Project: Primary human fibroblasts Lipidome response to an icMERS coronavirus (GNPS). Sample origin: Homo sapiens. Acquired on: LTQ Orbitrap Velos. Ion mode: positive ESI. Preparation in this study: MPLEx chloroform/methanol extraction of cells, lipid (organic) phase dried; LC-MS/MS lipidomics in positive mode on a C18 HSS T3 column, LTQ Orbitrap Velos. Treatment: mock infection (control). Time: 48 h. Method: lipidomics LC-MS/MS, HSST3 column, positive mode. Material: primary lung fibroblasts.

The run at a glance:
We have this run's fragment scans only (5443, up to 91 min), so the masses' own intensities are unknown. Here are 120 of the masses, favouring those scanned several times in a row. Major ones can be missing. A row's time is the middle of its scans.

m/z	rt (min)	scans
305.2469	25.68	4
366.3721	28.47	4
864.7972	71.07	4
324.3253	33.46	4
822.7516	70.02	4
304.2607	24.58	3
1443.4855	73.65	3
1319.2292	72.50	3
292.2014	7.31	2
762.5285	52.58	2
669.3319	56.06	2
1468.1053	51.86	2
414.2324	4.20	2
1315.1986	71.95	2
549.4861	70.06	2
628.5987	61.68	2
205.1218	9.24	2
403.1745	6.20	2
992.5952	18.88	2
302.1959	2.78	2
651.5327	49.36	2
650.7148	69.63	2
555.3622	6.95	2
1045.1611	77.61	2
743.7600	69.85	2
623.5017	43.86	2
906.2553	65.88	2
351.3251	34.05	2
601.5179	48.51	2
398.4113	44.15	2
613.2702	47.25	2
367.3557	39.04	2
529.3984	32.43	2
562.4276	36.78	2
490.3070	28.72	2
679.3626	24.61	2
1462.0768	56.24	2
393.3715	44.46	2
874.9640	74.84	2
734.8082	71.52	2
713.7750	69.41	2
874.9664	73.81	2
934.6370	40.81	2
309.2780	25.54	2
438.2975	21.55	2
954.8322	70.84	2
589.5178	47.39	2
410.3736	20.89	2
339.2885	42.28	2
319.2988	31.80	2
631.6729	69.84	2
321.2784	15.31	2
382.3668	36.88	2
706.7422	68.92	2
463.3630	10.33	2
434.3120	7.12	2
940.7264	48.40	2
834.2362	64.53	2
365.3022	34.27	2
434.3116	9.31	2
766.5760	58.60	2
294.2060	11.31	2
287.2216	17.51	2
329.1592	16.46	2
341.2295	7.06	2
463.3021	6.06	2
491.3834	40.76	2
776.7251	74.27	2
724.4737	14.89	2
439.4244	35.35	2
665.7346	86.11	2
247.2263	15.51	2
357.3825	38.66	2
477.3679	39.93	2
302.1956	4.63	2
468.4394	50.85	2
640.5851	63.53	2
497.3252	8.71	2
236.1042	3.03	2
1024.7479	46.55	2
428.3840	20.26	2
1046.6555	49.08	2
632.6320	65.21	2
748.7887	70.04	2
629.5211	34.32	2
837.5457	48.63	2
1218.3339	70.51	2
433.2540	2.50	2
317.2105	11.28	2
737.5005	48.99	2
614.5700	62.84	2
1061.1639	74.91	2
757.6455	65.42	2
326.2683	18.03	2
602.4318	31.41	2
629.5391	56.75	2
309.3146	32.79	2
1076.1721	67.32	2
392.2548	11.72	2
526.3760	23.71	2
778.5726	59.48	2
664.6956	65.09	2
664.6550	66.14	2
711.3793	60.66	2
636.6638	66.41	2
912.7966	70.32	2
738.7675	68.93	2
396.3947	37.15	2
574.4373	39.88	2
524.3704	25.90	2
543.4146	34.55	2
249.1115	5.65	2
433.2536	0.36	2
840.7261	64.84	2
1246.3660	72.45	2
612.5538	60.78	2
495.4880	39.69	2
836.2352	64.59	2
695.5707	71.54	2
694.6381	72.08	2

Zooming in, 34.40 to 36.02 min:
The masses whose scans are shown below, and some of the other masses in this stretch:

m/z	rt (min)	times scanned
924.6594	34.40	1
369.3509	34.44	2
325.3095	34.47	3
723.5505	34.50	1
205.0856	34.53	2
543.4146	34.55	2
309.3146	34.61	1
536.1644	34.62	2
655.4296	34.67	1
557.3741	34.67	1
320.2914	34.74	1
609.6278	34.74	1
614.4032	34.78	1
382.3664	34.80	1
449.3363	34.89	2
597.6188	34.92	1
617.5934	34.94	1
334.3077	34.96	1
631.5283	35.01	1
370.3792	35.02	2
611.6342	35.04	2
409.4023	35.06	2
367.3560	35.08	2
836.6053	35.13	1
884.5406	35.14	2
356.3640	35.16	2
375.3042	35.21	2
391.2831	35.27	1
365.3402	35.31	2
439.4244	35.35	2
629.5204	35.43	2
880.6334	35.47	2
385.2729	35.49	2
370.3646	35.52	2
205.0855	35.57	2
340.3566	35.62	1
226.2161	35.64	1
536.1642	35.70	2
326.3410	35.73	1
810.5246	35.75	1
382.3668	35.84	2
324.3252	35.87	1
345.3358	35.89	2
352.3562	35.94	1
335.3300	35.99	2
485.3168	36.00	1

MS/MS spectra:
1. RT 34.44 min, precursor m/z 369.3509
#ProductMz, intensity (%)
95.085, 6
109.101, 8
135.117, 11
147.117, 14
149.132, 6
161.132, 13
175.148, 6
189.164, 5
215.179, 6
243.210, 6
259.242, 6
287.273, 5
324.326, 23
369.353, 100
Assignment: Ion formula C27H45+; adduct and structure open. Estimated probability 1.00.
Annotated peaks:
  369.353 C27H45+ (precursor)
  287.273 C21H35+
  259.242 C19H31+
  243.210 C18H27+
  215.179 C16H23+
  189.164 C14H21+
  175.148 C13H19+
  161.132 C12H17+
  149.132 C11H17+
  147.117 C11H15+
  135.117 C10H15+
  109.101 C8H13+
  95.085 C7H11+

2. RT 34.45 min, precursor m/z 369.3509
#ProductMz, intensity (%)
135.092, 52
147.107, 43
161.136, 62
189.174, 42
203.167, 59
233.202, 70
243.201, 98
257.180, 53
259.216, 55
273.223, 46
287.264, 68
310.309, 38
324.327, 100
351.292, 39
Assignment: Ion formula C27H45+; adduct and structure open. This scan alone may not settle the call. Much of the strong signal is not assigned to this ion.

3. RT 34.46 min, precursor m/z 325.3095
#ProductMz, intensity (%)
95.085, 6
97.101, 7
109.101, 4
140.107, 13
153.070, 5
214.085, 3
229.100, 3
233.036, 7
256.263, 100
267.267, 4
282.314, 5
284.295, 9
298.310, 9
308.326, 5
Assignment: Best ion formula, uncertain: C21H41O2+. This ion alone may not settle the call. Much of the strong signal is not assigned to this ion.

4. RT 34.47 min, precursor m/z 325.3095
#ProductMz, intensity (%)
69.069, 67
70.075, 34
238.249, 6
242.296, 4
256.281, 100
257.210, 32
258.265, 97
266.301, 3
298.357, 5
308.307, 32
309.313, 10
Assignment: Best ion formula, uncertain: C21H41O2+. This scan alone may not settle the call. Much of the strong signal is not assigned to this ion.

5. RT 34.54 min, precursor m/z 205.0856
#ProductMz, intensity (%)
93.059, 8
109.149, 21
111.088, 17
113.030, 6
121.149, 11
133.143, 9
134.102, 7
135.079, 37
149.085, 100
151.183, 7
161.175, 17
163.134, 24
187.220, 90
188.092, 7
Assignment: Ion formula C12H13O3+; adduct and structure open. This scan alone may not settle the call. Much of the strong signal is not assigned to this ion.

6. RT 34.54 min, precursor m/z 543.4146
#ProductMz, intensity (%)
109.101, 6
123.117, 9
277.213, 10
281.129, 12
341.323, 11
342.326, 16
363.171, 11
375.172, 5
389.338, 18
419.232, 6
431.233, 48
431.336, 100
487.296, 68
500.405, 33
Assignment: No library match. No confident formula. Fragments with one fitting formula: 123.117 C9H15+, 109.101 C8H13+.

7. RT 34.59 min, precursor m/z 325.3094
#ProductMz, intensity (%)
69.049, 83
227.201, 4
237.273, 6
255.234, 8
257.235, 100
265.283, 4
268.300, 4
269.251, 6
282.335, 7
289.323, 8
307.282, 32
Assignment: Best ion formula, uncertain: C21H41O2+. This scan alone may not settle the call. Much of the strong signal is not assigned to this ion.

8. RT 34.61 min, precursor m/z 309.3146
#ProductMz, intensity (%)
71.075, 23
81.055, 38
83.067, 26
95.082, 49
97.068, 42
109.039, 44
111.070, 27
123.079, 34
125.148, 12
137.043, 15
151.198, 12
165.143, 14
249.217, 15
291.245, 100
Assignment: Best ion formula, uncertain: C21H41O+. This scan alone may not settle the call. Much of the strong signal is not assigned to this ion.

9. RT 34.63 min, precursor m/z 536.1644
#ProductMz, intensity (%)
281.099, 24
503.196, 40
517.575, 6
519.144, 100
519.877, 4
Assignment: Reads as siloxane background ion. This scan alone may not settle the call. Estimated probability 0.93.

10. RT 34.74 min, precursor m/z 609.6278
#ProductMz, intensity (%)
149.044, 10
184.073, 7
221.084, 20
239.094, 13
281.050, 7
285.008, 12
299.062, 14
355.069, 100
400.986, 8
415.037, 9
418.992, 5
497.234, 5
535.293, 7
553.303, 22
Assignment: Reads as siloxane background ion. Estimated probability 0.95.

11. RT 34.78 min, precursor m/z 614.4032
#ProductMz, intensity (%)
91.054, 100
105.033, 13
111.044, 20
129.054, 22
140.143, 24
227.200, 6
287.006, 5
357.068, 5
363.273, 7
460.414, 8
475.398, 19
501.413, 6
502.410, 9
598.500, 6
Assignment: Best ion formula, uncertain: C36H56NO7+. Estimated probability 0.68.
Annotated peaks:
  475.398 C30H53NO3+•
  363.273 C19H39O6+
  227.200 C14H27O2+
  129.054 C6H9O3+
  111.044 C6H7O2+
  105.033 C7H5O+
  91.054 C7H7+

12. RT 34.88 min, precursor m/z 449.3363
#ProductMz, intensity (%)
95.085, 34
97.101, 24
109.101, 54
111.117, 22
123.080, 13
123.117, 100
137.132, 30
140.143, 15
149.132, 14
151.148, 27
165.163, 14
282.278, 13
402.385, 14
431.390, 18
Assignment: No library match. Ranked ion formulas (unconfirmed): C26H45N2O4+, score 0.54. Top candidate: [M+H]+ of C26H44N2O4. Assuming C26H45N2O4+: peaks explained: 282.278 C18H36NO+, 165.163 C12H21+, 151.148 C11H19+, 149.132 C11H17+, 140.143 C9H18N+, 137.132 C10H17+, 123.117 C9H15+, 123.080 C8H11O+, 111.117 C8H15+, 109.101 C8H13+, 97.101 C7H13+, 95.085 C7H11+.

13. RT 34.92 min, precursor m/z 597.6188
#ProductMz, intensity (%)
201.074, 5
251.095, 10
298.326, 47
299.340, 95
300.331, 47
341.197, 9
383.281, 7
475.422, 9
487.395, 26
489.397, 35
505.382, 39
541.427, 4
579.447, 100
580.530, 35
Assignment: Best ion formula, uncertain: C38H79N2O2+. What was isolated is the M+2 isotope of that ion.

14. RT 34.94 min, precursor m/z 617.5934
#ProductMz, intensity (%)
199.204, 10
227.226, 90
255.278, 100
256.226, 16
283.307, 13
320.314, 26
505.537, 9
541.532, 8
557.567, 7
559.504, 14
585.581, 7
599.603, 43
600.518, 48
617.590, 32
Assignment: Best ion formula, uncertain: C38H78N2NaO2+. This ion alone may not settle the call.

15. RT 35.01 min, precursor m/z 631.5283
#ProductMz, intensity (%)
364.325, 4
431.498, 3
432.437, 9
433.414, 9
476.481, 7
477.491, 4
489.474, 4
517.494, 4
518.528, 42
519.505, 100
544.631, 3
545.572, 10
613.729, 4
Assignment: Reads as inorganic or metal-containing ion. This scan alone may not settle the call. Estimated probability 0.77.

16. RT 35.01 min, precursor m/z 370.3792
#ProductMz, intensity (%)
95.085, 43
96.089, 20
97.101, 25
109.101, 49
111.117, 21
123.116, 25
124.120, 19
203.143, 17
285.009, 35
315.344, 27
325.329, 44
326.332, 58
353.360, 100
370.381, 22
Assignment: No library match. No confident formula. Fragments with one fitting formula: 123.116 C9H15+, 111.117 C8H15+, 109.101 C8H13+, 97.101 C7H13+, 95.085 C7H11+.

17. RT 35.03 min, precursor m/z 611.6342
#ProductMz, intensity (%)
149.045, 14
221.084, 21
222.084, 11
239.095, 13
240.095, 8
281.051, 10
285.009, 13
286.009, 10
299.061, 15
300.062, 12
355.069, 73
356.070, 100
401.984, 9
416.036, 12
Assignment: Reads as siloxane background ion. Estimated probability 0.95.

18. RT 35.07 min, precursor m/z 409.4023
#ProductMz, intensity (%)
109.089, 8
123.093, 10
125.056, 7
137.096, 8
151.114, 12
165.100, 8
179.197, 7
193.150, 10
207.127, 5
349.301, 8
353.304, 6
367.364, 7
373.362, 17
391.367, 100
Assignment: Ion formula C27H53O2+; adduct and structure open. This scan alone may not settle the call. Much of the strong signal is not assigned to this ion.

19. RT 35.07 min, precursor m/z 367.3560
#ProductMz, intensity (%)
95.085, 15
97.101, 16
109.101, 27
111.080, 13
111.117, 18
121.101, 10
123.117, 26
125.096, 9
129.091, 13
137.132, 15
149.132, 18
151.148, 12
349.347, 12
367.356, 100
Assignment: Likely formula C24H46O2 ([M+H]+, ion C24H47O2+). Estimated probability 0.92.
Annotated peaks:
  367.356 C24H47O2+ (precursor)
  349.347 C24H45O+
  151.148 C11H19+
  149.132 C11H17+
  137.132 C10H17+
  129.091 C7H13O2+
  125.096 C8H13O+
  123.117 C9H15+
  121.101 C9H13+
  111.117 C8H15+
  111.080 C7H11O+
  109.101 C8H13+
  97.101 C7H13+
  95.085 C7H11+

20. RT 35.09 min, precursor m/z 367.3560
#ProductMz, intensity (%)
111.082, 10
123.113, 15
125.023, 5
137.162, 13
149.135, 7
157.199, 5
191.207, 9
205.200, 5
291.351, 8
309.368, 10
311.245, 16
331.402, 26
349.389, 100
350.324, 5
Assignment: Best ion formula, uncertain: C24H47O2+. Much of the strong signal is not assigned to this ion.

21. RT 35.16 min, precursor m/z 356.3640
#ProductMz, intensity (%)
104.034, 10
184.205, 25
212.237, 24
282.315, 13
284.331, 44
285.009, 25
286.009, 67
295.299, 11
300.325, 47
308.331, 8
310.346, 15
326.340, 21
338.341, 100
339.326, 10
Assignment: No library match. No confident formula. Fragments with one fitting formula: 104.034 C3H6NO3+.

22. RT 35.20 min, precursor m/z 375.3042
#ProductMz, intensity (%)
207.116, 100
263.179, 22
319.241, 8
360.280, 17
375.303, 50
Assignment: Best ion formula, uncertain: C28H39+. Estimated probability 0.75.
Annotated peaks:
  375.303 C28H39+ (precursor)
  360.280 C27H36+•
  319.241 C24H31+
  263.179 C20H23+
  207.116 C16H15+

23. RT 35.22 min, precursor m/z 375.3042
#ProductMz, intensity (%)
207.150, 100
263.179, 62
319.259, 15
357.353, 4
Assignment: Best ion formula, uncertain: C28H39+. This scan alone may not settle the call. Much of the strong signal is not assigned to this ion.

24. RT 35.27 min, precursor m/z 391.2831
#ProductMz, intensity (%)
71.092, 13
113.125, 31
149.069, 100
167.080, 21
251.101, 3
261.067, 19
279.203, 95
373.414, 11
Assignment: Best ion formula, uncertain: C24H39O4+. This scan alone may not settle the call. Much of the strong signal is not assigned to this ion.

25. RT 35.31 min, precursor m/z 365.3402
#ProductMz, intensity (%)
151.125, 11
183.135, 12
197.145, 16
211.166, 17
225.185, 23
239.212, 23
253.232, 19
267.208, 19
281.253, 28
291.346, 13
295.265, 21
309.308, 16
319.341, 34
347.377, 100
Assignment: Ion formula C24H45O2+; adduct and structure open. This scan alone may not settle the call. Much of the strong signal is not assigned to this ion.

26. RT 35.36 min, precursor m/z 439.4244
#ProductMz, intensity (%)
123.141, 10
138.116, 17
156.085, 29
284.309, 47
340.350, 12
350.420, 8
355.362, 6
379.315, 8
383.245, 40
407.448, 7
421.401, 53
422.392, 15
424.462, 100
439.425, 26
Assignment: Ion formula C27H55N2O2+; adduct and structure open. This scan alone may not settle the call. Much of the strong signal is not assigned to this ion.

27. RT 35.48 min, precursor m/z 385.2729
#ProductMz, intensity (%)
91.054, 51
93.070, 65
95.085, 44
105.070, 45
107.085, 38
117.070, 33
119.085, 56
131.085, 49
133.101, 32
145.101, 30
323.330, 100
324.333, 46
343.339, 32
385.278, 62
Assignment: Ion formula C25H37O3+; adduct and structure open. Estimated probability 1.00.
Annotated peaks:
  145.101 C11H13+
  133.101 C10H13+
  131.085 C10H11+
  119.085 C9H11+
  117.070 C9H9+
  107.085 C8H11+
  105.070 C8H9+
  95.085 C7H11+
  93.070 C7H9+
  91.054 C7H7+

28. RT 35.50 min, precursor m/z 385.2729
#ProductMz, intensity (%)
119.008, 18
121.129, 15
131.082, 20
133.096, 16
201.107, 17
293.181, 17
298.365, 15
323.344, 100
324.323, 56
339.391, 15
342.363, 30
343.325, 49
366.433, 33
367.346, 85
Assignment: Ion formula C25H37O3+; adduct and structure open. This scan alone may not settle the call. Much of the strong signal is not assigned to this ion.

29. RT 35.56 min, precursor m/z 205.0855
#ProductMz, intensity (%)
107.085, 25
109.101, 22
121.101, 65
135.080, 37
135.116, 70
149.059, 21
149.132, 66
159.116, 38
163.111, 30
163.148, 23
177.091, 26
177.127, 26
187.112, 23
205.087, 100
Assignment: Ion formula C12H13O3+; adduct and structure open. This scan alone may not settle the call.

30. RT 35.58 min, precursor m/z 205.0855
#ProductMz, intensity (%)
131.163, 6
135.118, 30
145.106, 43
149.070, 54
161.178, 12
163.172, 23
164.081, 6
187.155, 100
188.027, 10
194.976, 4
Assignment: Best ion formula, uncertain: C12H13O3+. This scan alone may not settle the call. Much of the strong signal is not assigned to this ion.

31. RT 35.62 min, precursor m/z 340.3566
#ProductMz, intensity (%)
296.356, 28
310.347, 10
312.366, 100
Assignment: Best ion formula, uncertain: C22H46NO+. This scan alone may not settle the call.

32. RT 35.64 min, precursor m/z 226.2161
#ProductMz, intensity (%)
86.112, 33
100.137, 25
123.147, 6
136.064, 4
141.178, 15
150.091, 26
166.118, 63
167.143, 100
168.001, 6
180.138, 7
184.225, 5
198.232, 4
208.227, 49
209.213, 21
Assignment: Likely formula C14H27NO ([M+H]+, ion C14H28NO+). Much of the strong signal is not assigned to this ion.

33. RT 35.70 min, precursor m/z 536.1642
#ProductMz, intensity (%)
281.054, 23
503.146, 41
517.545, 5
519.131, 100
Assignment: Reads as siloxane background ion. This scan alone may not settle the call. Estimated probability 0.93.

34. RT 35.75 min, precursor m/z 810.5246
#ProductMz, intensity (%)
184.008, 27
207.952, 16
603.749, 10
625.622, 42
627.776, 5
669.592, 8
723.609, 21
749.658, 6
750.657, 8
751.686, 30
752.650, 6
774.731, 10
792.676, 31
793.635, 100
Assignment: Best ion formula, uncertain: C44H77NO10P+. Much of the strong signal is not assigned to this ion.

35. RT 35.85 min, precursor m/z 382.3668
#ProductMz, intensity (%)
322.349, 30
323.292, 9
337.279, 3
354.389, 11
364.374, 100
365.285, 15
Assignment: Best ion formula, uncertain: C24H48NO2+. This scan alone may not settle the call. Much of the strong signal is not assigned to this ion.

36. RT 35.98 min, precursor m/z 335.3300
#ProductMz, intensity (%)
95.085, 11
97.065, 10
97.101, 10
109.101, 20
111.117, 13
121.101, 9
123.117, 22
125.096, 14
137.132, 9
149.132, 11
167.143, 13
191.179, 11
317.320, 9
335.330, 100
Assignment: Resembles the [M+H-H2O]+ spectrum of Lactobacillic acid (CCCCCCC1CC1CCCCCCCCCC(=O)O, m/z 279.2682); the precursor differs by +C4H8. That gives C23H43O+. Treat the relationship as a lead only.
Annotated peaks:
  335.330 C23H43O+ (precursor)
  317.320 C23H41+
  191.179 C14H23+
  167.143 C11H19O+
  149.132 C11H17+
  137.132 C10H17+
  125.096 C8H13O+
  123.117 C9H15+
  121.101 C9H13+
  111.117 C8H15+
  109.101 C8H13+
  97.101 C7H13+
  97.065 C6H9O+
  95.085 C7H11+

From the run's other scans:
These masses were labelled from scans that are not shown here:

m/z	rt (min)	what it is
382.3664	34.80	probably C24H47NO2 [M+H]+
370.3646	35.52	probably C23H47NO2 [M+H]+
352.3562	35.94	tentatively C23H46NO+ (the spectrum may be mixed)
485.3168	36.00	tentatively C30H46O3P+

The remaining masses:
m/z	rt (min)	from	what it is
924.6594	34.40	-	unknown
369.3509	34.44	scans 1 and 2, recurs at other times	C27H45+ (perhaps background, or a peak's tail)
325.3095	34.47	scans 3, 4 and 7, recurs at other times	tentatively C21H41O2+ (the spectrum may be mixed) (perhaps background, or a peak's tail)
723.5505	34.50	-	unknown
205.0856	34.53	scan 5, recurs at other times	probably C12H13O3+ (the spectrum may be mixed) (perhaps background, or a peak's tail)
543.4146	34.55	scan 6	unknown
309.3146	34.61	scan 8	tentatively C21H41O+ (the spectrum may be mixed)
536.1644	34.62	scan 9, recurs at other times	probably a siloxane background ion (perhaps background, or a peak's tail)
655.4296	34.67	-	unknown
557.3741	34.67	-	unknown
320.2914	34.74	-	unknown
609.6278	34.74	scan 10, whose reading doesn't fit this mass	unknown
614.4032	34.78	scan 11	tentatively C36H56NO7+
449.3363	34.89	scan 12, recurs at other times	unknown (perhaps background, or a peak's tail)
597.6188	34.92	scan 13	perhaps an isotope peak of C38H79N2O2+
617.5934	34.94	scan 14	tentatively C38H78N2NaO2+
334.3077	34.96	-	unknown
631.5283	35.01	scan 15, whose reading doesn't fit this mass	unknown
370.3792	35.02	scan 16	unknown
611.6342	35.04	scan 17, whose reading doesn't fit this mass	unknown
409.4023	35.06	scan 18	probably C27H53O2+ (the spectrum may be mixed)
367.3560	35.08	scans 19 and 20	probably C24H46O2 [M+H]+
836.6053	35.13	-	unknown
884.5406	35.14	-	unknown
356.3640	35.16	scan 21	unknown
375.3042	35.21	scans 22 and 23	tentatively C28H39+
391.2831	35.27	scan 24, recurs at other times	tentatively C24H39O4+ (the spectrum may be mixed) (perhaps background, or a peak's tail)
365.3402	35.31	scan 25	probably C24H45O2+ (the spectrum may be mixed)
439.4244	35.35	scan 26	probably C27H55N2O2+ (the spectrum may be mixed)
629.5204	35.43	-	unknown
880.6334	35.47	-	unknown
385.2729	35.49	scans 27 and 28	C25H37O3+
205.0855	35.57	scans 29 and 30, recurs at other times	probably C12H13O3+ (perhaps background, or a peak's tail)
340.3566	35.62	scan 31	tentatively C22H46NO+
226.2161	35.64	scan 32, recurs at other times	probably C14H27NO [M+H]+ (the spectrum may be mixed) (perhaps background, or a peak's tail)
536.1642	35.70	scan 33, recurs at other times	probably a siloxane background ion (perhaps background, or a peak's tail)
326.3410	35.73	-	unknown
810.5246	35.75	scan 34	tentatively C44H77NO10P+ (the spectrum may be mixed)
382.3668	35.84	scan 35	tentatively C24H48NO2+ (the spectrum may be mixed)
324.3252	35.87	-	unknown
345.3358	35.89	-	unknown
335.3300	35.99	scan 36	C23H43O+